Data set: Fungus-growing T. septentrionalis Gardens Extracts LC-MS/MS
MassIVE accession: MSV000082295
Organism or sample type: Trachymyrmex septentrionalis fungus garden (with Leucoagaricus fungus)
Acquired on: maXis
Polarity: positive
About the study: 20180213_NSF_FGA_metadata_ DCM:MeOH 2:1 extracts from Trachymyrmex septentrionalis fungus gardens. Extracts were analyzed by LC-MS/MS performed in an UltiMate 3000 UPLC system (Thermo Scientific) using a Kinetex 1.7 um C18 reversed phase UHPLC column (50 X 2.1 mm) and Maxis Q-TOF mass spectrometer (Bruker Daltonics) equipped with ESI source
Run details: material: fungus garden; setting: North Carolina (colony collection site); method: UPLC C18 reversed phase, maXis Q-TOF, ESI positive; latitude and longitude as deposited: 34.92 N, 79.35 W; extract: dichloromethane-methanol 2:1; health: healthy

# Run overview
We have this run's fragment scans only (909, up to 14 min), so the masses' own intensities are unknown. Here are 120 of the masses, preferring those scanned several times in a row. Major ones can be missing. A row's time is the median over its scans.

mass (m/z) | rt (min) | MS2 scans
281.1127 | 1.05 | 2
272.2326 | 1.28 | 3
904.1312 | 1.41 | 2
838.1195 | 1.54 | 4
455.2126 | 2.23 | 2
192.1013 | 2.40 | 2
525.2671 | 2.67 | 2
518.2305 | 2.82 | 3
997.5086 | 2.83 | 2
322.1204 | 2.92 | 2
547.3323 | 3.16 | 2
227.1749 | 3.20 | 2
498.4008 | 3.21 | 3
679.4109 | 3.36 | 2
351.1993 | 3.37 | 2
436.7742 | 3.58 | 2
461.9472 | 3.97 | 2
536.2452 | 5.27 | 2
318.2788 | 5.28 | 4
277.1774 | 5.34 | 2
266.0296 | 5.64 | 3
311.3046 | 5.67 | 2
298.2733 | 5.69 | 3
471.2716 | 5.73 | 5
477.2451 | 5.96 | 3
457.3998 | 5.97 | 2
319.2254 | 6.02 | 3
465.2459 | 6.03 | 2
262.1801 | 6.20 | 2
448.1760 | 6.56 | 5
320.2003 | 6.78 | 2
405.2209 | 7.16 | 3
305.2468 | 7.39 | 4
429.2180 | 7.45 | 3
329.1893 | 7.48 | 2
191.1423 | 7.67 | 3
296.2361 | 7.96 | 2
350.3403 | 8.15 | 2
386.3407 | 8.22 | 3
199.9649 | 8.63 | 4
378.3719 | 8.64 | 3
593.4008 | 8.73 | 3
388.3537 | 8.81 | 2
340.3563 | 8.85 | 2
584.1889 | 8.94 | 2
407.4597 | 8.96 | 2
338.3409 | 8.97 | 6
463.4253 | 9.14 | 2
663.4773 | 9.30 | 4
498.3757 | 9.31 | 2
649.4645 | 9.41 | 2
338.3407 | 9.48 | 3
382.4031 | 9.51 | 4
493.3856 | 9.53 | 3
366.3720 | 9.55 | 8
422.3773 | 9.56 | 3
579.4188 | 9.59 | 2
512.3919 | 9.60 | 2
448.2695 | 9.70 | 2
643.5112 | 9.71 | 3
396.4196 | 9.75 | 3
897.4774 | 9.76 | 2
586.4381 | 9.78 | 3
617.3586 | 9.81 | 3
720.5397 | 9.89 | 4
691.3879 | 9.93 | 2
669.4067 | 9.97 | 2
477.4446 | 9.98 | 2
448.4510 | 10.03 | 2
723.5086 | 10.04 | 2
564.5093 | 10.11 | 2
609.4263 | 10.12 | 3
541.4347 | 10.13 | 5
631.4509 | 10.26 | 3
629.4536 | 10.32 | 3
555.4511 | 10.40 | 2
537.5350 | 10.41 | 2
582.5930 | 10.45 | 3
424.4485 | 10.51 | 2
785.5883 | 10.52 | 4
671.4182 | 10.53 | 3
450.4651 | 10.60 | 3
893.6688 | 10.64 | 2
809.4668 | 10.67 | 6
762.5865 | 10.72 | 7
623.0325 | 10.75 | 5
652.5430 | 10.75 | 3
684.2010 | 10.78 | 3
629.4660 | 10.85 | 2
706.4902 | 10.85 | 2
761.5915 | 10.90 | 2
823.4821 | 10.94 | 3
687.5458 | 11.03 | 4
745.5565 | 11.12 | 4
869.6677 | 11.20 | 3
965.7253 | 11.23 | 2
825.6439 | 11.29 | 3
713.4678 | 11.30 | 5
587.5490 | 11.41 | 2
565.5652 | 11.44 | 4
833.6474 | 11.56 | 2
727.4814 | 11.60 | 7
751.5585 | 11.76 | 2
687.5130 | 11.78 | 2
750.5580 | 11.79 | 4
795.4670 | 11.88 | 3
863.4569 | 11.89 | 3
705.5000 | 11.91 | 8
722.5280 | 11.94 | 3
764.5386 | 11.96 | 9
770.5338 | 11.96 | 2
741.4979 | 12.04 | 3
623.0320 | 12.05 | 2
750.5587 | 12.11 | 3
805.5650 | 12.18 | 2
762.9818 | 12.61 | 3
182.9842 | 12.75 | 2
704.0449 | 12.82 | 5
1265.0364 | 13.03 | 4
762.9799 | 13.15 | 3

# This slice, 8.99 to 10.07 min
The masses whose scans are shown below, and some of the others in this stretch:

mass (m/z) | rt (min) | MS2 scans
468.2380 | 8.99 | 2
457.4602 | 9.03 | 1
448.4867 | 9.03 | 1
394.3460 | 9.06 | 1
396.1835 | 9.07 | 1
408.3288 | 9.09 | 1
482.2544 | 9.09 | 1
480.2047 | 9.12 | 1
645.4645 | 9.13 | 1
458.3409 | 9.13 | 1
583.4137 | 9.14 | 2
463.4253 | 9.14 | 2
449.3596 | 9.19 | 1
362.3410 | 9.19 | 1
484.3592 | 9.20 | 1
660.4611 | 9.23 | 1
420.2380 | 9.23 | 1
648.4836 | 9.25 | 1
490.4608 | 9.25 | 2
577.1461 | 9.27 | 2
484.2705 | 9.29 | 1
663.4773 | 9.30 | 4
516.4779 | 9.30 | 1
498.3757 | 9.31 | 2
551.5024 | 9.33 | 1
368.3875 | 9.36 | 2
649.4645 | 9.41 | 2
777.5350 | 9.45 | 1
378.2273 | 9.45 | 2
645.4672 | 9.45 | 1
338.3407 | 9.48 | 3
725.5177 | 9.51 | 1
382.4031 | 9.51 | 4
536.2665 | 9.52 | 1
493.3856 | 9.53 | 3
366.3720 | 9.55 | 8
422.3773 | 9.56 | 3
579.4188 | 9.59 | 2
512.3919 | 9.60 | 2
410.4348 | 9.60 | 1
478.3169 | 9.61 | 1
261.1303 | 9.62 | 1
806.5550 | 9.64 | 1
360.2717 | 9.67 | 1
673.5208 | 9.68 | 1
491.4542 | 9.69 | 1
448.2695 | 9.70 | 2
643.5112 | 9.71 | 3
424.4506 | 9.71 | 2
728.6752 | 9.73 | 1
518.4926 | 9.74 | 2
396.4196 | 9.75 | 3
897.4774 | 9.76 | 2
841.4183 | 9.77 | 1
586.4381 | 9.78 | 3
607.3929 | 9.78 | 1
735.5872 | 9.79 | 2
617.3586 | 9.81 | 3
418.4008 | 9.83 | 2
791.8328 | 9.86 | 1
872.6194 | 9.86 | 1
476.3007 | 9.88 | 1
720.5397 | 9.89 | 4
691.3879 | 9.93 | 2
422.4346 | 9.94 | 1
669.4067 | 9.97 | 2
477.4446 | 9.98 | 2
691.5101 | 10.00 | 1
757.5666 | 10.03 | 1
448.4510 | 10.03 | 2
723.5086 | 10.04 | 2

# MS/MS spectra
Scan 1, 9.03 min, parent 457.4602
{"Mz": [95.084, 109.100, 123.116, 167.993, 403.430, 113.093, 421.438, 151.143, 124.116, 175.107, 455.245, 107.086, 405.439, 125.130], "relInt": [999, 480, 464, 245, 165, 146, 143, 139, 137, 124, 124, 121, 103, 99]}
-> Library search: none. Formula: undetermined. Mass differences fit 2 H2O to 421.438, 3 H2O to 403.430. Small ions: 107.086 C8H11+.

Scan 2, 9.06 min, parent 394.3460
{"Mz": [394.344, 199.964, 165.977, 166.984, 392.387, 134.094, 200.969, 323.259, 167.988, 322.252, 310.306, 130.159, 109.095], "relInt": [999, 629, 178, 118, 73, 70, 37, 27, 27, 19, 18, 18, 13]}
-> Ion formula probably C28H44N+. A better scan would help confirm this.

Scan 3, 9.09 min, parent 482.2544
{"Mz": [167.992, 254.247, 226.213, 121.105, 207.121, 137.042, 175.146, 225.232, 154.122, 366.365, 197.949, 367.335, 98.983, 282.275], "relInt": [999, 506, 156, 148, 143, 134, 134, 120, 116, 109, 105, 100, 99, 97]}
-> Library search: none. Formula: undetermined.

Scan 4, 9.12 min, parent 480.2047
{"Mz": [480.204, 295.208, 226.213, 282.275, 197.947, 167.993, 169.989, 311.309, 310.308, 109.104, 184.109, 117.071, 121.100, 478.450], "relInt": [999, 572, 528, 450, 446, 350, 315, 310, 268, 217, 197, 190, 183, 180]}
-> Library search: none. Formula: undetermined. Small ions: 117.071 C9H9+.

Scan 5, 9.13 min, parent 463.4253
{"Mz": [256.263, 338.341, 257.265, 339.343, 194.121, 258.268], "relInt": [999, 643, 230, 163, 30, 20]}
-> Ion formula probably C29H55N2O2+.
Structure candidates for C29H54N2O2 [M+H]+, most likely first: N-cyclohexyl-N-(cyclohexylcarbamoyl)hexadecanamide, CCCCCCCCCCCCCCCC(=O)N(C(=O)NC1CCCCC1)C1CCCCC1: 0.31; not listed: 0.69
Peaks: 338.341 = C22H44NO+ loss of C7H11NO; 256.263 = C16H34NO+

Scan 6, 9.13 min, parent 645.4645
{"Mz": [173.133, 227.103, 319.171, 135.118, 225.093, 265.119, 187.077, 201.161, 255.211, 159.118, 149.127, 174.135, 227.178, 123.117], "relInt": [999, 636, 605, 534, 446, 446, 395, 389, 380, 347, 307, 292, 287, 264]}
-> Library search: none. Formula: undetermined. Small ions: 173.133 C13H17+, 159.118 C12H15+, 135.118 C10H15+, 123.117 C9H15+.

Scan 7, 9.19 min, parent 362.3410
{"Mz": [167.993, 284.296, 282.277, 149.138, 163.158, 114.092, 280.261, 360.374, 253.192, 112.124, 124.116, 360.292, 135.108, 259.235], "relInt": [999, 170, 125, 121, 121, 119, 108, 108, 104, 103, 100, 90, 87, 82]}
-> Ion formula probably C24H44NO+. Much of the strong signal is not assigned to this ion.

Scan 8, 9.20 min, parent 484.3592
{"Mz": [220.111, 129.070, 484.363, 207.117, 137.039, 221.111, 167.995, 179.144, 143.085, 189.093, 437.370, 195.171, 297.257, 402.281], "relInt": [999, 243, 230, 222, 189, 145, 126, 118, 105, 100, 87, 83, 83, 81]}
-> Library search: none. Formula: undetermined. Small ions: 143.085 C11H11+, 129.070 C10H9+.

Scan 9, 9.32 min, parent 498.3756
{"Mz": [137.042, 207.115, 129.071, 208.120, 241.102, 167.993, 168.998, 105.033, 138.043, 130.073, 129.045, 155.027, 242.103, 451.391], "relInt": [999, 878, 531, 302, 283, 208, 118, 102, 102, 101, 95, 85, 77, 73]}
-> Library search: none. Formula: undetermined. Small ions: 129.071 C10H9+.

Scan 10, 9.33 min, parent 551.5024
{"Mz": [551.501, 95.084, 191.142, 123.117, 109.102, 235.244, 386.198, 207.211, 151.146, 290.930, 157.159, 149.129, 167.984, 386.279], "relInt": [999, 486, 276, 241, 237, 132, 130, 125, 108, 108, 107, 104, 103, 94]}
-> Ion formula probably C35H67O4+.

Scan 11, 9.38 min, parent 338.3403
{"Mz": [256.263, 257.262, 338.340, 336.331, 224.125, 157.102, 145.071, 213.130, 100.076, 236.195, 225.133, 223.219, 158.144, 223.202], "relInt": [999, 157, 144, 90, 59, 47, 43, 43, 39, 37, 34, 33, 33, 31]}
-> Likely formula C22H43NO ([M+H]+, ion C22H44NO+). A better scan would help confirm this.
Structure candidates for C22H43NO [M+H]+, most likely first: N-cyclohexylhexadecanamide, CCCCCCCCCCCCCCCC(=O)NC1CCCCC1: 0.31; not listed: 0.69
Peaks: 338.340 = C22H44NO+ (precursor); 256.263 = C16H34NO+ loss of C6H10

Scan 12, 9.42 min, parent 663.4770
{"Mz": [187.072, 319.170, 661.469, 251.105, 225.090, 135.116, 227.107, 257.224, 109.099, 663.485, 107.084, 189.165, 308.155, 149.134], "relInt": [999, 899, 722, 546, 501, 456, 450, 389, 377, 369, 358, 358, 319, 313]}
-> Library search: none. Formula: undetermined.

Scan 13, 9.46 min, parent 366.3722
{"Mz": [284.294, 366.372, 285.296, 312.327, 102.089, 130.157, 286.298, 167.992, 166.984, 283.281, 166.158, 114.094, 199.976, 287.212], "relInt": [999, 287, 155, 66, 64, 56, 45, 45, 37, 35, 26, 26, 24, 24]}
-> Ion formula probably C24H48NO+. A better scan would help confirm this.
Peaks: 366.372 = C24H48NO+ (precursor); 312.327 = C20H42NO+ loss of C4H6; 284.294 = C18H38NO+ loss of C6H10

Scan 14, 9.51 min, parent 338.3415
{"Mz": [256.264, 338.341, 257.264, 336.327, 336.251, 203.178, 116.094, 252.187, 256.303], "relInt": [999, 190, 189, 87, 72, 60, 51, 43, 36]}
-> Likely formula C22H43NO ([M+H]+, ion C22H44NO+).
Structure candidates for C22H43NO [M+H]+, most likely first: N-cyclohexylhexadecanamide, CCCCCCCCCCCCCCCC(=O)NC1CCCCC1: 0.18; not listed: 0.82
Peaks: 338.341 = C22H44NO+ (precursor); 256.264 = C16H34NO+ loss of C6H10

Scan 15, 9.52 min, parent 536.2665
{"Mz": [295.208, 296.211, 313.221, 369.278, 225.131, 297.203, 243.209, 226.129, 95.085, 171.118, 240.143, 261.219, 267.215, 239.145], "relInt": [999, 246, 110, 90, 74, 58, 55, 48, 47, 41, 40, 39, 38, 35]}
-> Ion formula probably C28H42NO7S+. A better scan would help confirm this.
Peaks: 369.278 = C25H37O2+ loss of C3H5NO5S; 313.221 = C18H33O2S+; 295.208 = C18H31OS+; 243.209 = C18H27+; 226.129 = C8H20NO6+; 225.131 = C13H21OS+; 171.118 = C13H15+; 95.085 = C7H11+

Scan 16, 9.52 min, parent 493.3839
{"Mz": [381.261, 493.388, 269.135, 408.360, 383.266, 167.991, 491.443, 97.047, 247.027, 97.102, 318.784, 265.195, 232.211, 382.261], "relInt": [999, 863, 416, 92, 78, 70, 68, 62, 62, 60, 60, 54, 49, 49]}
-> Likely formula C28H54O5 ([M+Na]+, ion C28H54NaO5+). A better scan would help confirm this.
Structure candidates for C28H54O5 [M+Na]+, most likely first: 2-ethylhexyl 6-[6-(2-ethylhexoxy)-6-oxohexoxy]hexanoate, CCCCC(CC)COC(=O)CCCCCOCCCCCC(=O)OCC(CC)CCCC: 0.15; not listed: 0.85
Peaks: 493.388 = C28H54NaO5+ (precursor); 381.261 = C20H38NaO5+ loss of C8H16; 97.102 = C7H13+

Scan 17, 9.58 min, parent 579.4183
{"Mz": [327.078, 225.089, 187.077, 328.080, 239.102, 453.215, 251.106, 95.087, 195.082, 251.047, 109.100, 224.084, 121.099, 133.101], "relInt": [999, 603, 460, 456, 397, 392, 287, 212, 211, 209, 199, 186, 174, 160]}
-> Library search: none. Formula: undetermined. Small ions: 95.087 C7H11+.

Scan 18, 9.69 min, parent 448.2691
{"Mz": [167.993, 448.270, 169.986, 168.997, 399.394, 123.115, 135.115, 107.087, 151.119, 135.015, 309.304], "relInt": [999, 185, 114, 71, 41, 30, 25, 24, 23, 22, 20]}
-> Ion formula probably C26H42NOS2+.
Peaks: 448.270 = C26H42NOS2+ (precursor); 169.986 = C7H6OS2+•; 167.993 = C7H6NS2+

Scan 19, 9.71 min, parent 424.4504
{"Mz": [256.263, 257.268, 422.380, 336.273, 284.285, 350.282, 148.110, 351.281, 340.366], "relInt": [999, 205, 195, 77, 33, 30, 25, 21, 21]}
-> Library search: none. Formula candidates: C28H58NO+, score 0.18.

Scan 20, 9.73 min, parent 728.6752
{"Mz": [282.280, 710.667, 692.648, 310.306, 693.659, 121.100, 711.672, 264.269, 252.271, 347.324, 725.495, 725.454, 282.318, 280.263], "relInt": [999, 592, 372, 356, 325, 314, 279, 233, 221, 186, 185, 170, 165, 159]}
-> Tentatively the lipid Cer 44:0;O5 (C44H89NO6, [M+H]+).

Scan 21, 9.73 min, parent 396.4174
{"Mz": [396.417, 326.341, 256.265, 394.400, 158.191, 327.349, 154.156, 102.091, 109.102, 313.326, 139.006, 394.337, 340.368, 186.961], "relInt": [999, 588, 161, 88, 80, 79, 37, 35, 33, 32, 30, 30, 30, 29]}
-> Likely amylamine-C21:0, CCCCCCCCCCCCCCCCCCCCC(=O)NCCCCC or a close isomer (C26H53NO, [M+H]+). Class: Fatty Acyls.
Peaks: 396.417 = C26H54NO+ (precursor); 326.341 = C21H44NO+ loss of C5H10; 256.265 = C16H34NO+ loss of C10H20; 158.191 = C10H24N+; 109.102 = C8H13+; 102.091 = C5H12NO+

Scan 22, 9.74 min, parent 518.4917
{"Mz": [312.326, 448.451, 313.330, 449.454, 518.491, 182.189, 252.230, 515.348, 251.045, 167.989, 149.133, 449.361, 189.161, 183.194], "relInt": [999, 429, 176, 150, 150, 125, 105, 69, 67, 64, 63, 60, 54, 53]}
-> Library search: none. Formula candidates: C34H64NO2+, score 0.69. Under C34H64NO2+: fragments: 448.451 C30H58NO+, 312.326 C20H42NO+, 182.189 C12H24N+, 149.133 C11H17+.

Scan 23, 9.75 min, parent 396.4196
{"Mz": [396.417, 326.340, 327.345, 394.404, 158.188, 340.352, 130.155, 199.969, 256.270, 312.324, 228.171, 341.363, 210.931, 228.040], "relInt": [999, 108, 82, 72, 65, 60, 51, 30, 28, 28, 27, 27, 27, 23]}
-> Ion formula probably C26H54NO+.

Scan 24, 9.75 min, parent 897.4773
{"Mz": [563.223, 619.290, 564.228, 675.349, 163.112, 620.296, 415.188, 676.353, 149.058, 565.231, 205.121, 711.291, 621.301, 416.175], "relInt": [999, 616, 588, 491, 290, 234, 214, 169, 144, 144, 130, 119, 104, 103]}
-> Ion formula probably C53H69O12+.

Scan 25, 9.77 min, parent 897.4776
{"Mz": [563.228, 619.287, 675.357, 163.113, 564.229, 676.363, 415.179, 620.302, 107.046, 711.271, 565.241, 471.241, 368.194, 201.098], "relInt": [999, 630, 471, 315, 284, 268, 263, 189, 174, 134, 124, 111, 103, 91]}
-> Ion formula probably C53H69O12+.
Structure candidates for C53H68O12 [M+H]+, most likely first: CC(C)(C)c1cc(CCC(=O)OCC(COC(=O)CCc2ccc(O)cc2)(COC(=O)CCc2ccc(O)cc2)COC(=O)CCc2cc(C(C)(C)C)c(O)c(C(C)(C)C)c2)ccc1O (in silico): 0.14; not listed: 0.86
Peaks: 676.363 = C40H52O9+•; 675.357 = C40H51O9+; 620.302 = C36H44O9+•; 619.287 = C36H43O9+; 565.241 = C32H37O9+; 563.228 = C32H35O9+; 415.179 = C16H31O12+; 163.113 = C11H15O+

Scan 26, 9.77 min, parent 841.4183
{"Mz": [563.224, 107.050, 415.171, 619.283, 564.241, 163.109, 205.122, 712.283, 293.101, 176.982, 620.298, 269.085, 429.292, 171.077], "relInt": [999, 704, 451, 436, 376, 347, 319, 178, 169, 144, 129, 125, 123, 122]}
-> [M+H]+ of C49H60O12; best candidate, uncertain: CC(C)(C)c1cc(CCC(=O)OCC(COC(=O)CCc2ccc(O)cc2)(COC(=O)CCc2ccc(O)cc2)COC(=O)CCc2ccc(O)cc2)cc(C(C)(C)C)c1O. Class: Carboxylic acids and derivatives. A better scan would help confirm this.
Structure candidates for C49H60O12 [M+H]+, most likely first: CC(C)(C)c1cc(CCC(=O)OCC(COC(=O)CCc2ccc(O)cc2)(COC(=O)CCc2ccc(O)cc2)COC(=O)CCc2ccc(O)cc2)cc(C(C)(C)C)c1O: 0.58; not listed: 0.42
Peaks: 712.283 = C41H44O11+•; 620.298 = C36H44O9+•; 563.224 = C32H35O9+; 415.171 = C30H23O2+; 293.101 = C15H17O6+; 269.085 = C9H17O9+; 205.122 = C13H17O2+; 107.050 = C7H7O+

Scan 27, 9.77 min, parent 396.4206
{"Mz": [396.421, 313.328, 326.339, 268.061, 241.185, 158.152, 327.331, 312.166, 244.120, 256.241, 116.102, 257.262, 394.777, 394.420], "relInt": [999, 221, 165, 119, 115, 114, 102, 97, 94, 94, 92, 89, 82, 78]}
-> Ion formula probably C26H54NO+. A better scan would help confirm this.

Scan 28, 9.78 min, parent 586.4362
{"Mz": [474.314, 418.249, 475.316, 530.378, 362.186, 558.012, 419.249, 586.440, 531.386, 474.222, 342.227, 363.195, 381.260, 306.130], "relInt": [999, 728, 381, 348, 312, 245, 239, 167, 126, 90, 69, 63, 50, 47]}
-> Likely formula C36H60NO3P ([M+H]+, ion C36H61NO3P+). Class: Benzene and substituted derivatives.
Structure candidates for C36H60NO3P [M+H]+, most likely first: CCCCN(CCCC)P(=O)(Oc1ccc(C(C)(C)C)cc1C(C)(C)C)Oc1ccc(C(C)(C)C)cc1C(C)(C)C (in silico): 0.11; CC(C)(C)c1cc(C(C)(C)C)c(OP(N)(=O)Oc2c(C(C)(C)C)cc(C(C)(C)C)cc2C(C)(C)C)c(C(C)(C)C)c1 (in silico): 0.03; not listed: 0.86
Peaks: 586.440 = C36H61NO3P+ (precursor); 531.386 = C32H54NO3P+•; 530.378 = C32H53NO3P+ loss of C4H8; 474.314 = C28H45NO3P+ loss of C8H16; 418.249 = C24H37NO3P+ loss of C12H24; 362.186 = C20H29NO3P+

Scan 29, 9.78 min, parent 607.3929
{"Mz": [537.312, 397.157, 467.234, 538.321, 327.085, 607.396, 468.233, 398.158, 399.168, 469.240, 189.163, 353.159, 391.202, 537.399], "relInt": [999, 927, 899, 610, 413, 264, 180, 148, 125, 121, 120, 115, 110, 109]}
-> Ion formula probably C38H56O4P+. A better scan would help confirm this.
Peaks: 607.396 = C38H56O4P+ (precursor); 538.321 = C33H47O4P+•; 537.312 = C33H46O4P+ loss of C5H10; 467.234 = C28H36O4P+ loss of C10H20; 397.157 = C23H26O4P+; 391.202 = C22H32O4P+; 189.163 = C14H21+

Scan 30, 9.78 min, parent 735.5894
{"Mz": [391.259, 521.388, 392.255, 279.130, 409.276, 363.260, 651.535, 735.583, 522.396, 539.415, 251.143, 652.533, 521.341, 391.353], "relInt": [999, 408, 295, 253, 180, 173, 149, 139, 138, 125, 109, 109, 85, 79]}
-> Ion formula probably C43H79N2O7+.
Peaks: 735.583 = C43H79N2O7+ (precursor); 652.533 = C42H70NO4+; 539.415 = C31H57NO6+•; 522.396 = C31H54O6+•; 521.388 = C31H53O6+; 391.353 = C21H47N2O4+; 391.259 = C22H35N2O4+; 251.143 = C18H19O+

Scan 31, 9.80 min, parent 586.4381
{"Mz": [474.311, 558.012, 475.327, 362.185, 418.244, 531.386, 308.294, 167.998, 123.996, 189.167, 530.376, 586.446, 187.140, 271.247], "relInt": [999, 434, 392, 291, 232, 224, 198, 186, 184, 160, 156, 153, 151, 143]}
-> Ion formula probably C36H61NO3P+. A better scan would help confirm this.

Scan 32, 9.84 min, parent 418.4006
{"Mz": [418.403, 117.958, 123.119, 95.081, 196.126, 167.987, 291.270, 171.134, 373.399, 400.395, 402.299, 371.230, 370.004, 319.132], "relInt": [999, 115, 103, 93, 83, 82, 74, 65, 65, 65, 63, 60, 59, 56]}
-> Appears at about the same time as scan 21, and the two masses fit one molecule, C26H53NO, as [M+H]+ there and [M+Na]+ here. That would make the ion C26H53NNaO+.

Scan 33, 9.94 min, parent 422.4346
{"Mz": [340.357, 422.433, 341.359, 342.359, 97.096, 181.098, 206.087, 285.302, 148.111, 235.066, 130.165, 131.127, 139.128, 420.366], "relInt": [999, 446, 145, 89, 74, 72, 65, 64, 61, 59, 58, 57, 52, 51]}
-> Ion formula probably C28H56NO+. A better scan would help confirm this.
Structure candidates for C28H55NO [M+H]+, most likely first: N-cyclohexyldocosanamide, CCCCCCCCCCCCCCCCCCCCCC(=O)NC1CCCCC1: 0.27; not listed: 0.73
Peaks: 422.433 = C28H56NO+ (precursor); 340.357 = C22H46NO+ loss of C6H10

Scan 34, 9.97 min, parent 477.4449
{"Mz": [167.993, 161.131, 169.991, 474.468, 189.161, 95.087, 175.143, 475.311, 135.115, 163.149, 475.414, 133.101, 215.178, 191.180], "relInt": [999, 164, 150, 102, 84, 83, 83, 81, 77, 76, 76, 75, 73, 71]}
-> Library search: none. Formula: undetermined. Small ions: 163.149 C12H19+, 133.101 C10H13+, 95.087 C7H11+.

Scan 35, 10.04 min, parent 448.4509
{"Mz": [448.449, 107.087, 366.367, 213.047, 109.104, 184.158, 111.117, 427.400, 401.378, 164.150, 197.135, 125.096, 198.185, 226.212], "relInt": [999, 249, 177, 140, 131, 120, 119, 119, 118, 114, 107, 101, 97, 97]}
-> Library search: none. Formula: undetermined. Small ions: 111.117 C8H15+, 107.087 C8H11+.

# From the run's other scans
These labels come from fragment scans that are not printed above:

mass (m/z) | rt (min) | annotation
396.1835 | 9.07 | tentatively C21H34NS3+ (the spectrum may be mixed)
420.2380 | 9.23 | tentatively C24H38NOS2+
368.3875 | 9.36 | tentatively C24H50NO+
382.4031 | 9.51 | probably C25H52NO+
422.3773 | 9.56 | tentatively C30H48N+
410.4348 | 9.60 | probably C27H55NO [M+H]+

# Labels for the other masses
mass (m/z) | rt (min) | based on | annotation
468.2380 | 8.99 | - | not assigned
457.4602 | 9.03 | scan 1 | not assigned
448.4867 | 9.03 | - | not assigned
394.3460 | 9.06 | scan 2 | tentatively C28H44N+
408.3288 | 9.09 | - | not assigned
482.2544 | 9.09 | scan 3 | not assigned
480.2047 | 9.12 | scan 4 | not assigned
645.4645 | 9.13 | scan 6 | not assigned
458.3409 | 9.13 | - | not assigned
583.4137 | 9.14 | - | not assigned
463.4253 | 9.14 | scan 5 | tentatively C29H55N2O2+
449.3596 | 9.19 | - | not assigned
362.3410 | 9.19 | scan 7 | tentatively C24H44NO+ (the spectrum may be mixed)
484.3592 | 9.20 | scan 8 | not assigned
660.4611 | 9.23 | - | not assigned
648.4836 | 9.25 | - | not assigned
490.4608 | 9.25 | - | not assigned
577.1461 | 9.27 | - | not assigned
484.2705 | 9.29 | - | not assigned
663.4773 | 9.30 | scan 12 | not assigned
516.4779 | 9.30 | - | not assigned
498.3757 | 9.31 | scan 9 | not assigned
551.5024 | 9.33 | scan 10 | tentatively C35H67O4+
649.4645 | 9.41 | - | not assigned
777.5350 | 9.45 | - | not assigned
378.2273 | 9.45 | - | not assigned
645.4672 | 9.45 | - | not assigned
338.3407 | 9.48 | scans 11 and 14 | probably C22H43NO [M+H]+
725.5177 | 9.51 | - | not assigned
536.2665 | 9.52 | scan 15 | tentatively C28H42NO7S+
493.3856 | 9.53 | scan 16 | probably C28H54O5 [M+Na]+
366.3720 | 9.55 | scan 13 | tentatively C24H48NO+
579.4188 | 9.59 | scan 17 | not assigned
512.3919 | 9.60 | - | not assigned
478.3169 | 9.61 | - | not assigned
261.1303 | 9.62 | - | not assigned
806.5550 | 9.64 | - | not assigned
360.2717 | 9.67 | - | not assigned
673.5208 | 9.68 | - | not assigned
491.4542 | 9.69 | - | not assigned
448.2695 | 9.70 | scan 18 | tentatively C26H42NOS2+
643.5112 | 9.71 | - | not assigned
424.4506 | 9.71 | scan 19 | not assigned
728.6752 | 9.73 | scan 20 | tentatively Cer 44:0;O5, C44H89NO6 [M+H]+
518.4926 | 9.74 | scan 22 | not assigned
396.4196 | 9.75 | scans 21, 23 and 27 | likely amylamine-C21:0 or an isomer, C26H53NO [M+H]+
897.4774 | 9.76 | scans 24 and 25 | tentatively C53H69O12+
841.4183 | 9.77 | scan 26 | tentatively CC(C)(C)c1cc(CCC(=O)OCC(COC(=O)CCc2ccc(O)cc2)(COC(=O)CCc2ccc(O)cc2)COC(=O)CCc2ccc(O)cc2)cc(C(C)(C)C)c1O, C49H60O12 [M+H]+, usually a lab contaminant
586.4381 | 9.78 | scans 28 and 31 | probably C36H60NO3P [M+H]+
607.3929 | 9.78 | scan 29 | tentatively C38H56O4P+
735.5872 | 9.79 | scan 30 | tentatively C43H79N2O7+
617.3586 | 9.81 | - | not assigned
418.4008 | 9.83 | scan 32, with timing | probably [M+Na]+ of the molecule that gives 396.4196 (likely amylamine-C21:0 or an isomer)
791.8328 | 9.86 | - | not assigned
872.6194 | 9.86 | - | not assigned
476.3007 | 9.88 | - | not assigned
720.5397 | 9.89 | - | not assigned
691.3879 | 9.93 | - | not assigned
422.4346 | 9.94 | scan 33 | tentatively C28H56NO+
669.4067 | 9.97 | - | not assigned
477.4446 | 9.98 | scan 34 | not assigned
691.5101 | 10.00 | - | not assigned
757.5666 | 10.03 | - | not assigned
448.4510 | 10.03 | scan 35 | not assigned
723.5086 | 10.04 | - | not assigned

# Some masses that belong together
- At 9.75 min, 2 masses probably come from one molecule, likely amylamine-C21:0 or an isomer (C26H53NO): 396.4196 [M+H]+ and 418.4008 [M+Na]+.